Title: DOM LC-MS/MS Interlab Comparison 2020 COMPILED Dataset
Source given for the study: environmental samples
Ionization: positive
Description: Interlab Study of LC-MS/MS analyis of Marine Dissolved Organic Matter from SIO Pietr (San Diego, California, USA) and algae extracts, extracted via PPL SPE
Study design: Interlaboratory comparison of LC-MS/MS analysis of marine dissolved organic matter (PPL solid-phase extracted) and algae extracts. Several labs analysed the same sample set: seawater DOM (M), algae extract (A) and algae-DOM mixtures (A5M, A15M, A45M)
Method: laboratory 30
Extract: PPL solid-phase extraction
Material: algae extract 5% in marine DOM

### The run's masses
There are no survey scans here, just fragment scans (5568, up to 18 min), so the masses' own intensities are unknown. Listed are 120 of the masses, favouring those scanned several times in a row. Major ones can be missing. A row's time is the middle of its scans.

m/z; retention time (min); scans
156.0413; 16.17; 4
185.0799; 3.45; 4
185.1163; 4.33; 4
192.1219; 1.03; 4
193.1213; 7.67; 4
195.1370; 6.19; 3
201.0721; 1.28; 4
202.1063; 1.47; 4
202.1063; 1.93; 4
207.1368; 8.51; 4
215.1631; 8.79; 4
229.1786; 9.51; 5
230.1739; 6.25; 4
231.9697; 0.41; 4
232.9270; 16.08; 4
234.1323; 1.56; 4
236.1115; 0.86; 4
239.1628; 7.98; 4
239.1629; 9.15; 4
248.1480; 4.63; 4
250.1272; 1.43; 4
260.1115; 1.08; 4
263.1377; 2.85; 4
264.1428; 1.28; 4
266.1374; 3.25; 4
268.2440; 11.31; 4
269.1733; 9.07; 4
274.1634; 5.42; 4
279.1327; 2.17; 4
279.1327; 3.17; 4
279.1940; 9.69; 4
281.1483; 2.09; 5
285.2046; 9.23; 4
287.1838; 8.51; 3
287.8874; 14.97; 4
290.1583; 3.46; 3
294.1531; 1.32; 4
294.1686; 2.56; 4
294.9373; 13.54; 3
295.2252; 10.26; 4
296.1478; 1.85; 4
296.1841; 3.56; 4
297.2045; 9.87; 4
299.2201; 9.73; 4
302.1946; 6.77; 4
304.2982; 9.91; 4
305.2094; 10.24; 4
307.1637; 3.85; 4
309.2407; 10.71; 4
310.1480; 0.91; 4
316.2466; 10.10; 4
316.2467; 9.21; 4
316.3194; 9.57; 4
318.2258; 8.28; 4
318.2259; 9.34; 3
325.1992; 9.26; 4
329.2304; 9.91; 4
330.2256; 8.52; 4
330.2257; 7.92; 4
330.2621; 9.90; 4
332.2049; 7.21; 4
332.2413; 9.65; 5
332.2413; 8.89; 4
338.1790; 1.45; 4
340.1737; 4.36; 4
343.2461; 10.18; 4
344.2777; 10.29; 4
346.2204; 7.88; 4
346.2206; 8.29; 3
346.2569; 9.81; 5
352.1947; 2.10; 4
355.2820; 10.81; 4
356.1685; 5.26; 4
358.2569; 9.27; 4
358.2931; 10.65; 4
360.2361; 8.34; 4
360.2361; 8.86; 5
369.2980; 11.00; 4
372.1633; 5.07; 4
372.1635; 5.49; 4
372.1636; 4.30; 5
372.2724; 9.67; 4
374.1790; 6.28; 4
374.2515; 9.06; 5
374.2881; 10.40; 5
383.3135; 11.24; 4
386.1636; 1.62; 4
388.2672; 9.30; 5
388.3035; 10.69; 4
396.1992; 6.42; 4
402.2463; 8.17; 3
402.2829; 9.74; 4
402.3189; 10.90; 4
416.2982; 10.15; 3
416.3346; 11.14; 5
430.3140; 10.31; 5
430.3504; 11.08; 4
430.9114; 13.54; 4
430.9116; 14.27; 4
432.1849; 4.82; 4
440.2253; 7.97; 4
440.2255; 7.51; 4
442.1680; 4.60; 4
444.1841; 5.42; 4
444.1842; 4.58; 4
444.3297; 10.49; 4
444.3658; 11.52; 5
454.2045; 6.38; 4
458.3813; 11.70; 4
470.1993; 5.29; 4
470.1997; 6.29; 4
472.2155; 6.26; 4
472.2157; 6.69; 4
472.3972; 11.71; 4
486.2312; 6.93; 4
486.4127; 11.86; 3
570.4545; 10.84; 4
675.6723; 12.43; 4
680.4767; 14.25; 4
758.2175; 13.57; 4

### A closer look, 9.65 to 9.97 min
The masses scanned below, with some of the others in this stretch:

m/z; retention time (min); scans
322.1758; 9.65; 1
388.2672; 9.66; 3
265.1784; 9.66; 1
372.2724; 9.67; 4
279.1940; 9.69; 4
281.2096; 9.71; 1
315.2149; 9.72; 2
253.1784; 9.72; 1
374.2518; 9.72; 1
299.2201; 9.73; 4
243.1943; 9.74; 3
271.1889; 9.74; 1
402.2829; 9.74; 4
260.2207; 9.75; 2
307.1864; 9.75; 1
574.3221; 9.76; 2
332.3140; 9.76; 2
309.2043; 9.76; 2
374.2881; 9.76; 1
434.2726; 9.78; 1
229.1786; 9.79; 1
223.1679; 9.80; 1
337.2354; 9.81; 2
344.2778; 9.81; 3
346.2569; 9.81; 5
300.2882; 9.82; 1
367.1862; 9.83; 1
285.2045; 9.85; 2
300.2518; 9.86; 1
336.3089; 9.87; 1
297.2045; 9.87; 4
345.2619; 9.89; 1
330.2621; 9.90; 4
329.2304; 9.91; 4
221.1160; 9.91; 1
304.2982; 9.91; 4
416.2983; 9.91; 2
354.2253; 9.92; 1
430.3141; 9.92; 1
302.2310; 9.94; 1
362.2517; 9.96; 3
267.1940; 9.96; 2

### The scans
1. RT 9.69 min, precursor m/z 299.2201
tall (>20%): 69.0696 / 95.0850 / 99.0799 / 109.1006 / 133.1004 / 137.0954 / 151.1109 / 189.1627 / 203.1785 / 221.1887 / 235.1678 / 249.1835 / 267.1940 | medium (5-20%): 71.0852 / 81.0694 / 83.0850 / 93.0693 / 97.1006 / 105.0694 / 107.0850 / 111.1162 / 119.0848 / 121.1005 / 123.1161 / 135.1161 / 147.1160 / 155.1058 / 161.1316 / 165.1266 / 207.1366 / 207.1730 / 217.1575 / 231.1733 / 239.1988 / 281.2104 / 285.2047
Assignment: Likely formula C17H30O4 ([M+H]+, ion C17H31O4+).
Fragment ions:
- 285.2047 C16H29O4+
- 281.2104 C17H29O3+
- 267.1940 C16H27O3+
- 249.1835 C16H25O2+
- 239.1988 C15H27O2+
- 235.1678 C15H23O2+
- 231.1733 C16H23O+
- 221.1887 C15H25O+
- 217.1575 C15H21O+
- 207.1730 C14H23O+
- 203.1785 C15H23+
- 189.1627 C14H21+
- 165.1266 C11H17O+
- 161.1316 C12H17+
- 155.1058 C9H15O2+
- 151.1109 C10H15O+
- 147.1160 C11H15+
- 137.0954 C9H13O+
- 135.1161 C10H15+
- 133.1004 C10H13+
- 123.1161 C9H15+
- 121.1005 C9H13+
- 119.0848 C9H11+
- 111.1162 C8H15+
- 109.1006 C8H13+
- 107.0850 C8H11+
- 105.0694 C8H9+
- 99.0799 C6H11O+
- 97.1006 C7H13+
- 95.0850 C7H11+
- 93.0693 C7H9+
- 83.0850 C6H11+
- 81.0694 C6H9+
- 71.0852 C5H11+
- 69.0696 C5H9+

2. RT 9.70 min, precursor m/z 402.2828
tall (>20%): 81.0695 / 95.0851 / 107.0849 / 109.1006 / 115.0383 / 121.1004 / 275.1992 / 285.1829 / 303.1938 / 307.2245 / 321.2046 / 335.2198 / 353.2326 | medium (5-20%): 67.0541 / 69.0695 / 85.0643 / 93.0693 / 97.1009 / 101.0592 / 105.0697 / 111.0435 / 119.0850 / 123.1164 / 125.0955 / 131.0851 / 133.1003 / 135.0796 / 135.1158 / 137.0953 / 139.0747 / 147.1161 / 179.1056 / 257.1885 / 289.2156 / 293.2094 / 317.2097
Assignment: Likely formula C21H36O6 ([M+NH4]+, ion C21H40NO6+).
Fragment ions:
- 335.2198 C20H31O4+
- 321.2046 C19H29O4+
- 317.2097 C20H29O3+
- 307.2245 C19H31O3+
- 303.1938 C19H27O3+
- 293.2094 C18H29O3+
- 289.2156 C19H29O2+
- 285.1829 C19H25O2+
- 275.1992 C18H27O2+
- 257.1885 C18H25O+
- 179.1056 C11H15O2+
- 147.1161 C11H15+
- 139.0747 C8H11O2+
- 137.0953 C9H13O+
- 135.1158 C10H15+
- 135.0796 C9H11O+
- 133.1003 C10H13+
- 131.0851 C10H11+
- 125.0955 C8H13O+
- 123.1164 C9H15+
- 121.1004 C9H13+
- 119.0850 C9H11+
- 115.0383 C5H7O3+
- 111.0435 C6H7O2+
- 109.1006 C8H13+
- 107.0849 C8H11+
- 105.0697 C8H9+
- 101.0592 C5H9O2+
- 97.1009 C7H13+
- 95.0851 C7H11+
- 93.0693 C7H9+
- 85.0643 C5H9O+
- 81.0695 C6H9+
- 69.0695 C5H9+
- 67.0541 C5H7+

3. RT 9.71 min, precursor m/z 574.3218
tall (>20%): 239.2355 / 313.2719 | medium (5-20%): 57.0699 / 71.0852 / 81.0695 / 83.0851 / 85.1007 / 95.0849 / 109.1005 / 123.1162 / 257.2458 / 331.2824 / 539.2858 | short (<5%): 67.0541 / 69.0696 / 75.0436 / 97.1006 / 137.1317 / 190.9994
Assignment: A weak lead: SQMG 16:0, C25H48O11S, [M+NH4]+.
Fragment ions:
- 539.2858 C25H47O10S+
- 331.2824 C19H39O4+
- 313.2719 C19H37O3+
- 257.2458 C16H33O2+
- 239.2355 C16H31O+
- 123.1162 C9H15+
- 109.1005 C8H13+
- 97.1006 C7H13+
- 95.0849 C7H11+
- 85.1007 C6H13+
- 83.0851 C6H11+
- 81.0695 C6H9+
- 71.0852 C5H11+
- 57.0699 C4H9+

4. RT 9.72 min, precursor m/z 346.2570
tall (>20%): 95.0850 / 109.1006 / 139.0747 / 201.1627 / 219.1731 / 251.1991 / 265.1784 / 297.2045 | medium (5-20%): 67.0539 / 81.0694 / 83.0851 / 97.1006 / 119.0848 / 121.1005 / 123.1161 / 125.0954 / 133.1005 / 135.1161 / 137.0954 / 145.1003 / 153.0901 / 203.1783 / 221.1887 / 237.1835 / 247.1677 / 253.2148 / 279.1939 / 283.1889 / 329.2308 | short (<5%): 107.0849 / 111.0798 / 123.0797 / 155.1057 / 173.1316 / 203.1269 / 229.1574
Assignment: Ion formula C18H36NO5+; adduct and structure open.
Fragment ions:
- 329.2308 C18H33O5+
- 297.2045 C17H29O4+
- 283.1889 C16H27O4+
- 279.1939 C17H27O3+
- 265.1784 C16H25O3+
- 253.2148 C16H29O2+
- 251.1991 C16H27O2+
- 247.1677 C16H23O2+
- 237.1835 C15H25O2+
- 221.1887 C15H25O+
- 219.1731 C15H23O+
- 203.1783 C15H23+
- 203.1269 C10H19O4+
- 201.1627 C15H21+
- 155.1057 C9H15O2+
- 153.0901 C9H13O2+
- 145.1003 C11H13+
- 139.0747 C8H11O2+
- 137.0954 C9H13O+
- 135.1161 C10H15+
- 133.1005 C10H13+
- 125.0954 C8H13O+
- 123.1161 C9H15+
- 121.1005 C9H13+
- 119.0848 C9H11+
- 109.1006 C8H13+
- 107.0849 C8H11+
- 97.1006 C7H13+
- 95.0850 C7H11+
- 83.0851 C6H11+
- 81.0694 C6H9+
- 67.0539 C5H7+

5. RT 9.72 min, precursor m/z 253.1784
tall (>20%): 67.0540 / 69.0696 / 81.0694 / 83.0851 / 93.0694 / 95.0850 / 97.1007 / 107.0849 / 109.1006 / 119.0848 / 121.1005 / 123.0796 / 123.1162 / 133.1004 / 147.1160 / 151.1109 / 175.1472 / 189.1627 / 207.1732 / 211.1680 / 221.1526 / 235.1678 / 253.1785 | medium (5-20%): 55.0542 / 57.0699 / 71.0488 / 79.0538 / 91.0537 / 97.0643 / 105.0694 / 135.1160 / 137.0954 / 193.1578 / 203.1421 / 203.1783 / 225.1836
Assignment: Ion formula C15H25O3+; adduct and structure open.
Fragment ions:
- 253.1785 precursor
- 235.1678 C15H23O2+
- 225.1836 C14H25O2+
- 221.1526 C14H21O2+
- 211.1680 C13H23O2+
- 207.1732 C14H23O+
- 203.1421 C14H19O+
- 193.1578 C13H21O+
- 189.1627 C14H21+
- 175.1472 C13H19+
- 151.1109 C10H15O+
- 147.1160 C11H15+
- 137.0954 C9H13O+
- 135.1160 C10H15+
- 133.1004 C10H13+
- 123.1162 C9H15+
- 123.0796 C8H11O+
- 121.1005 C9H13+
- 119.0848 C9H11+
- 109.1006 C8H13+
- 107.0849 C8H11+
- 105.0694 C8H9+
- 97.1007 C7H13+
- 97.0643 C6H9O+
- 95.0850 C7H11+
- 93.0694 C7H9+
- 91.0537 C7H7+
- 83.0851 C6H11+
- 81.0694 C6H9+
- 79.0538 C6H7+
- 71.0488 C4H7O+
- 69.0696 C5H9+
- 67.0540 C5H7+
- 57.0699 C4H9+
- 55.0542 C4H7+

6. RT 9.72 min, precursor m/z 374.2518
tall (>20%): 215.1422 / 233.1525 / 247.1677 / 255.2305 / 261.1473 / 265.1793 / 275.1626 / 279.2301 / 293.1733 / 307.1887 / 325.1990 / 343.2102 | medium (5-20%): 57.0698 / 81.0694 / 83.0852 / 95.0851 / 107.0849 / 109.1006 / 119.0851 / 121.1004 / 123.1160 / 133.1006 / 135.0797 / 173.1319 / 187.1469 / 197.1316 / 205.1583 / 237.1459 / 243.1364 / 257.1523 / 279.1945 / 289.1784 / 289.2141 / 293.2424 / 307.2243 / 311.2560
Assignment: Likely formula C19H32O6 ([M+NH4]+, ion C19H36NO6+).
Fragment ions:
- 343.2102 C18H31O6+
- 325.1990 C18H29O5+
- 307.1887 C18H27O4+
- 293.1733 C17H25O4+
- 289.1784 C18H25O3+
- 279.2301 C18H31O2+
- 279.1945 C17H27O3+
- 275.1626 C17H23O3+
- 265.1793 C16H25O3+
- 261.1473 C16H21O3+
- 257.1523 C17H21O2+
- 255.2305 C16H31O2+
- 247.1677 C16H23O2+
- 243.1364 C16H19O2+
- 205.1583 C14H21O+
- 197.1316 C15H17+
- 187.1469 C14H19+
- 173.1319 C13H17+
- 135.0797 C9H11O+
- 133.1006 C10H13+
- 123.1160 C9H15+
- 121.1004 C9H13+
- 119.0851 C9H11+
- 109.1006 C8H13+
- 107.0849 C8H11+
- 95.0851 C7H11+
- 83.0852 C6H11+
- 81.0694 C6H9+
- 57.0698 C4H9+

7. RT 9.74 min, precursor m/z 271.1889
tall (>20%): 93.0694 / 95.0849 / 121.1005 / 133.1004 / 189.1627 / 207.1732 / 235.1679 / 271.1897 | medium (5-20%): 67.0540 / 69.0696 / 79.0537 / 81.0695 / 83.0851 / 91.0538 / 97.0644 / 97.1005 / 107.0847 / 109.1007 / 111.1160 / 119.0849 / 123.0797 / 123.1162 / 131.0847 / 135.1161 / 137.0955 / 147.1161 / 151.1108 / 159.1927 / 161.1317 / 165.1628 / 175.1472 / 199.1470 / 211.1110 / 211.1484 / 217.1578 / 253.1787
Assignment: Ion formula C15H27O4+; adduct and structure open. Class: Fatty Acyls.
Fragment ions:
- 271.1897 precursor
- 253.1787 C15H25O3+
- 235.1679 C15H23O2+
- 217.1578 C15H21O+
- 207.1732 C14H23O+
- 199.1470 C15H19+
- 189.1627 C14H21+
- 175.1472 C13H19+
- 165.1628 C12H21+
- 161.1317 C12H17+
- 151.1108 C10H15O+
- 147.1161 C11H15+
- 137.0955 C9H13O+
- 135.1161 C10H15+
- 133.1004 C10H13+
- 131.0847 C10H11+
- 123.1162 C9H15+
- 123.0797 C8H11O+
- 121.1005 C9H13+
- 119.0849 C9H11+
- 111.1160 C8H15+
- 109.1007 C8H13+
- 107.0847 C8H11+
- 97.1005 C7H13+
- 97.0644 C6H9O+
- 95.0849 C7H11+
- 93.0694 C7H9+
- 91.0538 C7H7+
- 83.0851 C6H11+
- 81.0695 C6H9+
- 79.0537 C6H7+
- 69.0696 C5H9+
- 67.0540 C5H7+

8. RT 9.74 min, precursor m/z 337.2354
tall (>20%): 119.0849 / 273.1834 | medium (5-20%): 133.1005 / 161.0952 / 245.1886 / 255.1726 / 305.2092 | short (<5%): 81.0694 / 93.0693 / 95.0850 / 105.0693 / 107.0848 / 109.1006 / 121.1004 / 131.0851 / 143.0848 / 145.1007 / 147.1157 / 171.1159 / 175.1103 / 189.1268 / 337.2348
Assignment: Ion formula C20H33O4+; adduct and structure open.
Fragment ions:
- 337.2348 precursor
- 305.2092 C19H29O3+
- 273.1834 C18H25O2+
- 255.1726 C18H23O+
- 245.1886 C17H25O+
- 161.0952 C11H13O+
- 133.1005 C10H13+
- 119.0849 C9H11+

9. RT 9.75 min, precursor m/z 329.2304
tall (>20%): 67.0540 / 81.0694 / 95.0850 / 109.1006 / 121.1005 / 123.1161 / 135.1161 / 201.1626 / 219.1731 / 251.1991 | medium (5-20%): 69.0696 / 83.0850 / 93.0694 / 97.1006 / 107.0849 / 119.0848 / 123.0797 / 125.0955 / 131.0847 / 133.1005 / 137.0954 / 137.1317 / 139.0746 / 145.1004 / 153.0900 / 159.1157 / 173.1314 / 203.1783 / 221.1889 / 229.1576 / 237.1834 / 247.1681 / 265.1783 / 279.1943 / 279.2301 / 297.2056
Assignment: Likely formula C18H32O5 ([M+H]+, ion C18H33O5+).
Fragment ions:
- 279.1943 C17H27O3+
- 265.1783 C16H25O3+
- 251.1991 C16H27O2+
- 247.1681 C16H23O2+
- 237.1834 C15H25O2+
- 229.1576 C16H21O+
- 221.1889 C15H25O+
- 219.1731 C15H23O+
- 203.1783 C15H23+
- 201.1626 C15H21+
- 173.1314 C13H17+
- 159.1157 C12H15+
- 153.0900 C9H13O2+
- 145.1004 C11H13+
- 139.0746 C8H11O2+
- 137.1317 C10H17+
- 137.0954 C9H13O+
- 135.1161 C10H15+
- 133.1005 C10H13+
- 131.0847 C10H11+
- 125.0955 C8H13O+
- 123.1161 C9H15+
- 123.0797 C8H11O+
- 121.1005 C9H13+
- 119.0848 C9H11+
- 109.1006 C8H13+
- 107.0849 C8H11+
- 97.1006 C7H13+
- 95.0850 C7H11+
- 93.0694 C7H9+
- 83.0850 C6H11+
- 81.0694 C6H9+
- 69.0696 C5H9+
- 67.0540 C5H7+

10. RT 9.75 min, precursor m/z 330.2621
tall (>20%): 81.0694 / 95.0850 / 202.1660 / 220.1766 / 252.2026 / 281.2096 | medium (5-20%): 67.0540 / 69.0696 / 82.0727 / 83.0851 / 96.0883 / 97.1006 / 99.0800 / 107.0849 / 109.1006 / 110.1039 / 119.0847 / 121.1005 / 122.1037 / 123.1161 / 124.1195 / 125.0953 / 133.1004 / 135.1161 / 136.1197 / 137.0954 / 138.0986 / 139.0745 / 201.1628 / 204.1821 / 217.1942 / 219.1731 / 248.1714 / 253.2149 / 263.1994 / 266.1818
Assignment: Likely formula C18H32O4 ([M+NH4]+, ion C18H36NO4+).
Fragment ions:
- 281.2096 C17H29O3+
- 263.1994 C17H27O2+
- 253.2149 C16H29O2+
- 219.1731 C15H23O+
- 217.1942 C16H25+
- 201.1628 C15H21+
- 139.0745 C8H11O2+
- 137.0954 C9H13O+
- 135.1161 C10H15+
- 133.1004 C10H13+
- 125.0953 C8H13O+
- 123.1161 C9H15+
- 121.1005 C9H13+
- 119.0847 C9H11+
- 109.1006 C8H13+
- 107.0849 C8H11+
- 99.0800 C6H11O+
- 97.1006 C7H13+
- 95.0850 C7H11+
- 83.0851 C6H11+
- 81.0694 C6H9+
- 69.0696 C5H9+
- 67.0540 C5H7+

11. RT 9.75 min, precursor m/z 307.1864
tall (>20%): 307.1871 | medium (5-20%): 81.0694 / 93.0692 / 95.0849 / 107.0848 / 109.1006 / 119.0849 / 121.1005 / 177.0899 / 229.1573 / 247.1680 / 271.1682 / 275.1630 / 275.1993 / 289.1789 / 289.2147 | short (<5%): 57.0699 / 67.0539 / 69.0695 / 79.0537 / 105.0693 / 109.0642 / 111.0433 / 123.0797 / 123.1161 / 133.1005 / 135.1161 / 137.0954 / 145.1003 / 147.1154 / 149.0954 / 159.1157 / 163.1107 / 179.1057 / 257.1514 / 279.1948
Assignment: Likely formula C16H28O4 ([M+Na]+, ion C16H28NaO4+). Another ion of the same compound would help confirm this.
Fragment ions:
- 307.1871 precursor
- 247.1680 C16H23O2+
- 229.1573 C16H21O+
- 179.1057 C11H15O2+
- 163.1107 C11H15O+
- 159.1157 C12H15+
- 149.0954 C10H13O+
- 147.1154 C11H15+
- 145.1003 C11H13+
- 137.0954 C9H13O+
- 135.1161 C10H15+
- 133.1005 C10H13+
- 123.1161 C9H15+
- 123.0797 C8H11O+
- 121.1005 C9H13+
- 119.0849 C9H11+
- 111.0433 C6H7O2+
- 109.1006 C8H13+
- 109.0642 C7H9O+
- 107.0848 C8H11+
- 105.0693 C8H9+
- 95.0849 C7H11+
- 93.0692 C7H9+
- 81.0694 C6H9+
- 79.0537 C6H7+
- 69.0695 C5H9+
- 67.0539 C5H7+
- 57.0699 C4H9+

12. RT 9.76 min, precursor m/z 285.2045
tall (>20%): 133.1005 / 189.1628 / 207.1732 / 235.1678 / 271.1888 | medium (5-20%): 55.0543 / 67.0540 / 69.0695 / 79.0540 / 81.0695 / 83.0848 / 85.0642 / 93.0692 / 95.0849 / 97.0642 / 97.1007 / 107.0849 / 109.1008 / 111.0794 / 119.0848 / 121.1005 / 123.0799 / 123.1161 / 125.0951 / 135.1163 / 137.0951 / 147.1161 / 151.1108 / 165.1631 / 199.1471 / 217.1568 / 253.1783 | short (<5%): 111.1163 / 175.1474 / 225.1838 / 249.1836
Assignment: Likely formula C16H28O4 ([M+H]+, ion C16H29O4+).
Fragment ions:
- 271.1888 C15H27O4+
- 253.1783 C15H25O3+
- 249.1836 C16H25O2+
- 235.1678 C15H23O2+
- 225.1838 C14H25O2+
- 217.1568 C15H21O+
- 207.1732 C14H23O+
- 199.1471 C15H19+
- 189.1628 C14H21+
- 175.1474 C13H19+
- 165.1631 C12H21+
- 151.1108 C10H15O+
- 147.1161 C11H15+
- 137.0951 C9H13O+
- 135.1163 C10H15+
- 133.1005 C10H13+
- 125.0951 C8H13O+
- 123.1161 C9H15+
- 123.0799 C8H11O+
- 121.1005 C9H13+
- 119.0848 C9H11+
- 111.1163 C8H15+
- 111.0794 C7H11O+
- 109.1008 C8H13+
- 107.0849 C8H11+
- 97.1007 C7H13+
- 97.0642 C6H9O+
- 95.0849 C7H11+
- 93.0692 C7H9+
- 85.0642 C5H9O+
- 83.0848 C6H11+
- 81.0695 C6H9+
- 79.0540 C6H7+
- 69.0695 C5H9+
- 67.0540 C5H7+
- 55.0543 C4H7+

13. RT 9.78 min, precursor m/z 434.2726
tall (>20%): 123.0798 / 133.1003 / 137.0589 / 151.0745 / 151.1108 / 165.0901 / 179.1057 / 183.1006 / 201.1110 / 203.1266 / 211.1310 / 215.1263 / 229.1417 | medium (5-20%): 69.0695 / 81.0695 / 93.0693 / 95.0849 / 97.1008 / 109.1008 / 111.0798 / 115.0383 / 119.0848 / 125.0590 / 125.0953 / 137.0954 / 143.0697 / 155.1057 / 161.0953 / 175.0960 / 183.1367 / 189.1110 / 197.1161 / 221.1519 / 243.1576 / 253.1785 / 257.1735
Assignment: Best ion formula, uncertain: C21H40NO8+.
Fragment ions:
- 257.1735 C14H25O4+
- 253.1785 C15H25O3+
- 243.1576 C13H23O4+
- 229.1417 C12H21O4+
- 221.1519 C14H21O2+
- 215.1263 C11H19O4+
- 211.1310 C12H19O3+
- 203.1266 C10H19O4+
- 201.1110 C10H17O4+
- 197.1161 C11H17O3+
- 189.1110 C9H17O4+
- 183.1367 C11H19O2+
- 183.1006 C10H15O3+
- 179.1057 C11H15O2+
- 175.0960 C8H15O4+
- 165.0901 C10H13O2+
- 161.0953 C11H13O+
- 155.1057 C9H15O2+
- 151.1108 C10H15O+
- 151.0745 C9H11O2+
- 143.0697 C7H11O3+
- 137.0954 C9H13O+
- 137.0589 C8H9O2+
- 133.1003 C10H13+
- 125.0953 C8H13O+
- 125.0590 C7H9O2+
- 123.0798 C8H11O+
- 119.0848 C9H11+
- 115.0383 C5H7O3+
- 111.0798 C7H11O+
- 109.1008 C8H13+
- 97.1008 C7H13+
- 95.0849 C7H11+
- 93.0693 C7H9+
- 81.0695 C6H9+
- 69.0695 C5H9+

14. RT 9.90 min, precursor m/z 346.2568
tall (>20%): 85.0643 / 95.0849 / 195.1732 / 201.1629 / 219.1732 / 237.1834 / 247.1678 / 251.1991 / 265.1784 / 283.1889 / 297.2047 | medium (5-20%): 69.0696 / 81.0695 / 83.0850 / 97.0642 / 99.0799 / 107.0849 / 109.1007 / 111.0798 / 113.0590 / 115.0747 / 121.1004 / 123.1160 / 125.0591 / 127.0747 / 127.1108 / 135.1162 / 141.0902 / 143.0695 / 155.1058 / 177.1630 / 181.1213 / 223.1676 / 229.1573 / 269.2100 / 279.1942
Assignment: Ion formula C18H36NO5+; adduct and structure open.
Fragment ions:
- 297.2047 C17H29O4+
- 283.1889 C16H27O4+
- 279.1942 C17H27O3+
- 269.2100 C16H29O3+
- 265.1784 C16H25O3+
- 251.1991 C16H27O2+
- 247.1678 C16H23O2+
- 237.1834 C15H25O2+
- 229.1573 C16H21O+
- 219.1732 C15H23O+
- 201.1629 C15H21+
- 195.1732 C13H23O+
- 181.1213 C11H17O2+
- 177.1630 C13H21+
- 155.1058 C9H15O2+
- 143.0695 C7H11O3+
- 141.0902 C8H13O2+
- 135.1162 C10H15+
- 127.1108 C8H15O+
- 127.0747 C7H11O2+
- 125.0591 C7H9O2+
- 123.1160 C9H15+
- 121.1004 C9H13+
- 115.0747 C6H11O2+
- 113.0590 C6H9O2+
- 111.0798 C7H11O+
- 109.1007 C8H13+
- 107.0849 C8H11+
- 99.0799 C6H11O+
- 97.0642 C6H9O+
- 95.0849 C7H11+
- 85.0643 C5H9O+
- 83.0850 C6H11+
- 81.0695 C6H9+
- 69.0696 C5H9+

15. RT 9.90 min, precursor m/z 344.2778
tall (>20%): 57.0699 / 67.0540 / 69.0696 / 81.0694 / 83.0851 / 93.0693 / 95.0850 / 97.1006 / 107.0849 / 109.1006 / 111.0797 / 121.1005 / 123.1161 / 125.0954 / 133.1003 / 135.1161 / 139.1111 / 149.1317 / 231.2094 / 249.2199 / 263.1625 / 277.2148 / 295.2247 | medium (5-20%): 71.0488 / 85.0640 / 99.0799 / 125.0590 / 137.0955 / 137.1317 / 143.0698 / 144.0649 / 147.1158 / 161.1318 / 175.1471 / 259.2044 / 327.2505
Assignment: Ion formula C19H38NO4+; adduct and structure open.
Fragment ions:
- 327.2505 C19H35O4+
- 295.2247 C18H31O3+
- 277.2148 C18H29O2+
- 259.2044 C18H27O+
- 249.2199 C17H29O+
- 231.2094 C17H27+
- 175.1471 C13H19+
- 161.1318 C12H17+
- 149.1317 C11H17+
- 147.1158 C11H15+
- 143.0698 C7H11O3+
- 139.1111 C9H15O+
- 137.1317 C10H17+
- 137.0955 C9H13O+
- 135.1161 C10H15+
- 133.1003 C10H13+
- 125.0954 C8H13O+
- 125.0590 C7H9O2+
- 123.1161 C9H15+
- 121.1005 C9H13+
- 111.0797 C7H11O+
- 109.1006 C8H13+
- 107.0849 C8H11+
- 99.0799 C6H11O+
- 97.1006 C7H13+
- 95.0850 C7H11+
- 93.0693 C7H9+
- 85.0640 C5H9O+
- 83.0851 C6H11+
- 81.0694 C6H9+
- 71.0488 C4H7O+
- 69.0696 C5H9+
- 67.0540 C5H7+
- 57.0699 C4H9+

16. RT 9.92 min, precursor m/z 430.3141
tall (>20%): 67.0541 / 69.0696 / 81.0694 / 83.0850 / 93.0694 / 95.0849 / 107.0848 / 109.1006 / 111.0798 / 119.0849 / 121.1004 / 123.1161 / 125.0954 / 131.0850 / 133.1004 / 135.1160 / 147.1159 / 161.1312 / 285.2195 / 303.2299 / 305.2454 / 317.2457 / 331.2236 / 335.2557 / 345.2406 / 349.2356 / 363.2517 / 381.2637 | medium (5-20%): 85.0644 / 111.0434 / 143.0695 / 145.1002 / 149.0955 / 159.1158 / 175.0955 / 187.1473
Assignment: Likely formula C23H40O6 ([M+NH4]+, ion C23H44NO6+).
Fragment ions:
- 363.2517 C22H35O4+
- 349.2356 C21H33O4+
- 345.2406 C22H33O3+
- 335.2557 C21H35O3+
- 317.2457 C21H33O2+
- 305.2454 C20H33O2+
- 303.2299 C20H31O2+
- 285.2195 C20H29O+
- 187.1473 C14H19+
- 175.0955 C8H15O4+
- 161.1312 C12H17+
- 159.1158 C12H15+
- 149.0955 C10H13O+
- 147.1159 C11H15+
- 145.1002 C11H13+
- 143.0695 C7H11O3+
- 135.1160 C10H15+
- 133.1004 C10H13+
- 131.0850 C10H11+
- 125.0954 C8H13O+
- 123.1161 C9H15+
- 121.1004 C9H13+
- 119.0849 C9H11+
- 111.0798 C7H11O+
- 111.0434 C6H7O2+
- 109.1006 C8H13+
- 107.0848 C8H11+
- 95.0849 C7H11+
- 93.0694 C7H9+
- 85.0644 C5H9O+
- 83.0850 C6H11+
- 81.0694 C6H9+
- 69.0696 C5H9+
- 67.0541 C5H7+

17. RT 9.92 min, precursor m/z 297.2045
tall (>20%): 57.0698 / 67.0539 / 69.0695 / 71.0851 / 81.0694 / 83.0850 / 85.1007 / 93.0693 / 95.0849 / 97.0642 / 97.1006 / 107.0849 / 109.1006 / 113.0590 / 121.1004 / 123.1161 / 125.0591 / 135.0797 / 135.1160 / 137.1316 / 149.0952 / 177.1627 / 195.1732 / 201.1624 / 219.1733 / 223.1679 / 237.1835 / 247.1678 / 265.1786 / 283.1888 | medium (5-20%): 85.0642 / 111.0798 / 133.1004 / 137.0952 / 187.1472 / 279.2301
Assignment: Best ion formula, uncertain: C17H29O4+.
Fragment ions:
- 283.1888 C16H27O4+
- 265.1786 C16H25O3+
- 247.1678 C16H23O2+
- 237.1835 C15H25O2+
- 223.1679 C14H23O2+
- 219.1733 C15H23O+
- 201.1624 C15H21+
- 195.1732 C13H23O+
- 187.1472 C14H19+
- 177.1627 C13H21+
- 149.0952 C10H13O+
- 137.1316 C10H17+
- 137.0952 C9H13O+
- 135.1160 C10H15+
- 135.0797 C9H11O+
- 133.1004 C10H13+
- 125.0591 C7H9O2+
- 123.1161 C9H15+
- 121.1004 C9H13+
- 113.0590 C6H9O2+
- 111.0798 C7H11O+
- 109.1006 C8H13+
- 107.0849 C8H11+
- 97.1006 C7H13+
- 97.0642 C6H9O+
- 95.0849 C7H11+
- 93.0693 C7H9+
- 85.1007 C6H13+
- 85.0642 C5H9O+
- 83.0850 C6H11+
- 81.0694 C6H9+
- 71.0851 C5H11+
- 69.0695 C5H9+
- 67.0539 C5H7+
- 57.0698 C4H9+

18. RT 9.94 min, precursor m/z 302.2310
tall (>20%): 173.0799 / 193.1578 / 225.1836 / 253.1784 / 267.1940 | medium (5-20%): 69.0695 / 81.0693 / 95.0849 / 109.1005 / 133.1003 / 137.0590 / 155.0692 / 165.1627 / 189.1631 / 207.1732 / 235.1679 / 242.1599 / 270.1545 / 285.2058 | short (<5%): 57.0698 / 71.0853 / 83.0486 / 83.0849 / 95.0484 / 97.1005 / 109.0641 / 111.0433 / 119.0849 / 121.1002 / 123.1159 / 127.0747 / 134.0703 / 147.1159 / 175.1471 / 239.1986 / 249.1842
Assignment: Ion formula C16H32NO4+; adduct and structure open.
Fragment ions:
- 267.1940 C16H27O3+
- 253.1784 C15H25O3+
- 249.1842 C16H25O2+
- 239.1986 C15H27O2+
- 235.1679 C15H23O2+
- 225.1836 C14H25O2+
- 207.1732 C14H23O+
- 193.1578 C13H21O+
- 189.1631 C14H21+
- 173.0799 C8H13O4+
- 165.1627 C12H21+
- 155.0692 C8H11O3+
- 137.0590 C8H9O2+
- 133.1003 C10H13+
- 119.0849 C9H11+
- 109.1005 C8H13+
- 95.0849 C7H11+
- 81.0693 C6H9+
- 71.0853 C5H11+
- 69.0695 C5H9+
- 57.0698 C4H9+

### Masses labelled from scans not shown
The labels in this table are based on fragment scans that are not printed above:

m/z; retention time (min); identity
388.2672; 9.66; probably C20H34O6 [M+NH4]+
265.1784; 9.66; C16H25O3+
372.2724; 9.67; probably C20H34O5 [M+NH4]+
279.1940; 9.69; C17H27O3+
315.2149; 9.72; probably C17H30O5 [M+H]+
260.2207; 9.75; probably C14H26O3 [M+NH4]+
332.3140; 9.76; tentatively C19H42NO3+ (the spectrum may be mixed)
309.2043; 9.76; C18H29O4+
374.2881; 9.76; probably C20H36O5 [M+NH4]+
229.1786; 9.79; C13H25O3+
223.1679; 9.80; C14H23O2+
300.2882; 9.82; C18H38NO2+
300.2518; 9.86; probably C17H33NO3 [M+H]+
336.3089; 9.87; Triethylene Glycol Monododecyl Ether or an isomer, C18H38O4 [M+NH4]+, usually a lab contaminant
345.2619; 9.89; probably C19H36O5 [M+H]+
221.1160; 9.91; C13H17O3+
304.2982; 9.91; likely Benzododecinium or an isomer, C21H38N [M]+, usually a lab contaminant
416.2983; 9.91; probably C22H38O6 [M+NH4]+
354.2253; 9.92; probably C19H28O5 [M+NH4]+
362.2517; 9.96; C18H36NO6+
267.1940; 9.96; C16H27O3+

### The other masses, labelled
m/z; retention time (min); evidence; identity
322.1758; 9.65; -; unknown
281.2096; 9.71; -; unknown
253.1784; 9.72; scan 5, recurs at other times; C15H25O3+ (perhaps background, or a peak's tail)
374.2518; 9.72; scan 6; probably C19H32O6 [M+NH4]+
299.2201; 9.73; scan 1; probably C17H30O4 [M+H]+
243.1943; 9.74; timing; probably [M+H]+ of the molecule that gives 260.2207 (C14H26O3)
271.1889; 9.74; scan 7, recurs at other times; C15H27O4+ (perhaps background, or a peak's tail)
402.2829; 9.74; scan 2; probably C21H36O6 [M+NH4]+
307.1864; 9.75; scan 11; probably C16H28O4 [M+Na]+
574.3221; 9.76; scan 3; tentatively SQMG 16:0, C25H48O11S [M+NH4]+
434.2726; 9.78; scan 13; tentatively C21H40NO8+
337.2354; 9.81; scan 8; C20H33O4+
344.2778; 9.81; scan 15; C19H38NO4+
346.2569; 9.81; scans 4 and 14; C18H36NO5+
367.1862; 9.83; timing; probably [M+K]+ of the molecule that gives 329.2304 (C18H32O5)
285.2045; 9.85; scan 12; probably C16H28O4 [M+H]+
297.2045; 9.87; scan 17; tentatively C17H29O4+
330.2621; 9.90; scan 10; probably C18H32O4 [M+NH4]+
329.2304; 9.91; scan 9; probably C18H32O5 [M+H]+
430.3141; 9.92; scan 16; probably C23H40O6 [M+NH4]+
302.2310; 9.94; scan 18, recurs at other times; C16H32NO4+ (perhaps background, or a peak's tail)

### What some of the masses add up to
- At 9.75 min, 2 masses probably come from one molecule, C14H26O3: 260.2207 [M+NH4]+ and 243.1943 [M+H]+.
- At 9.91 min, 2 masses probably come from one molecule, C18H32O5: 329.2304 [M+H]+ and 367.1862 [M+K]+.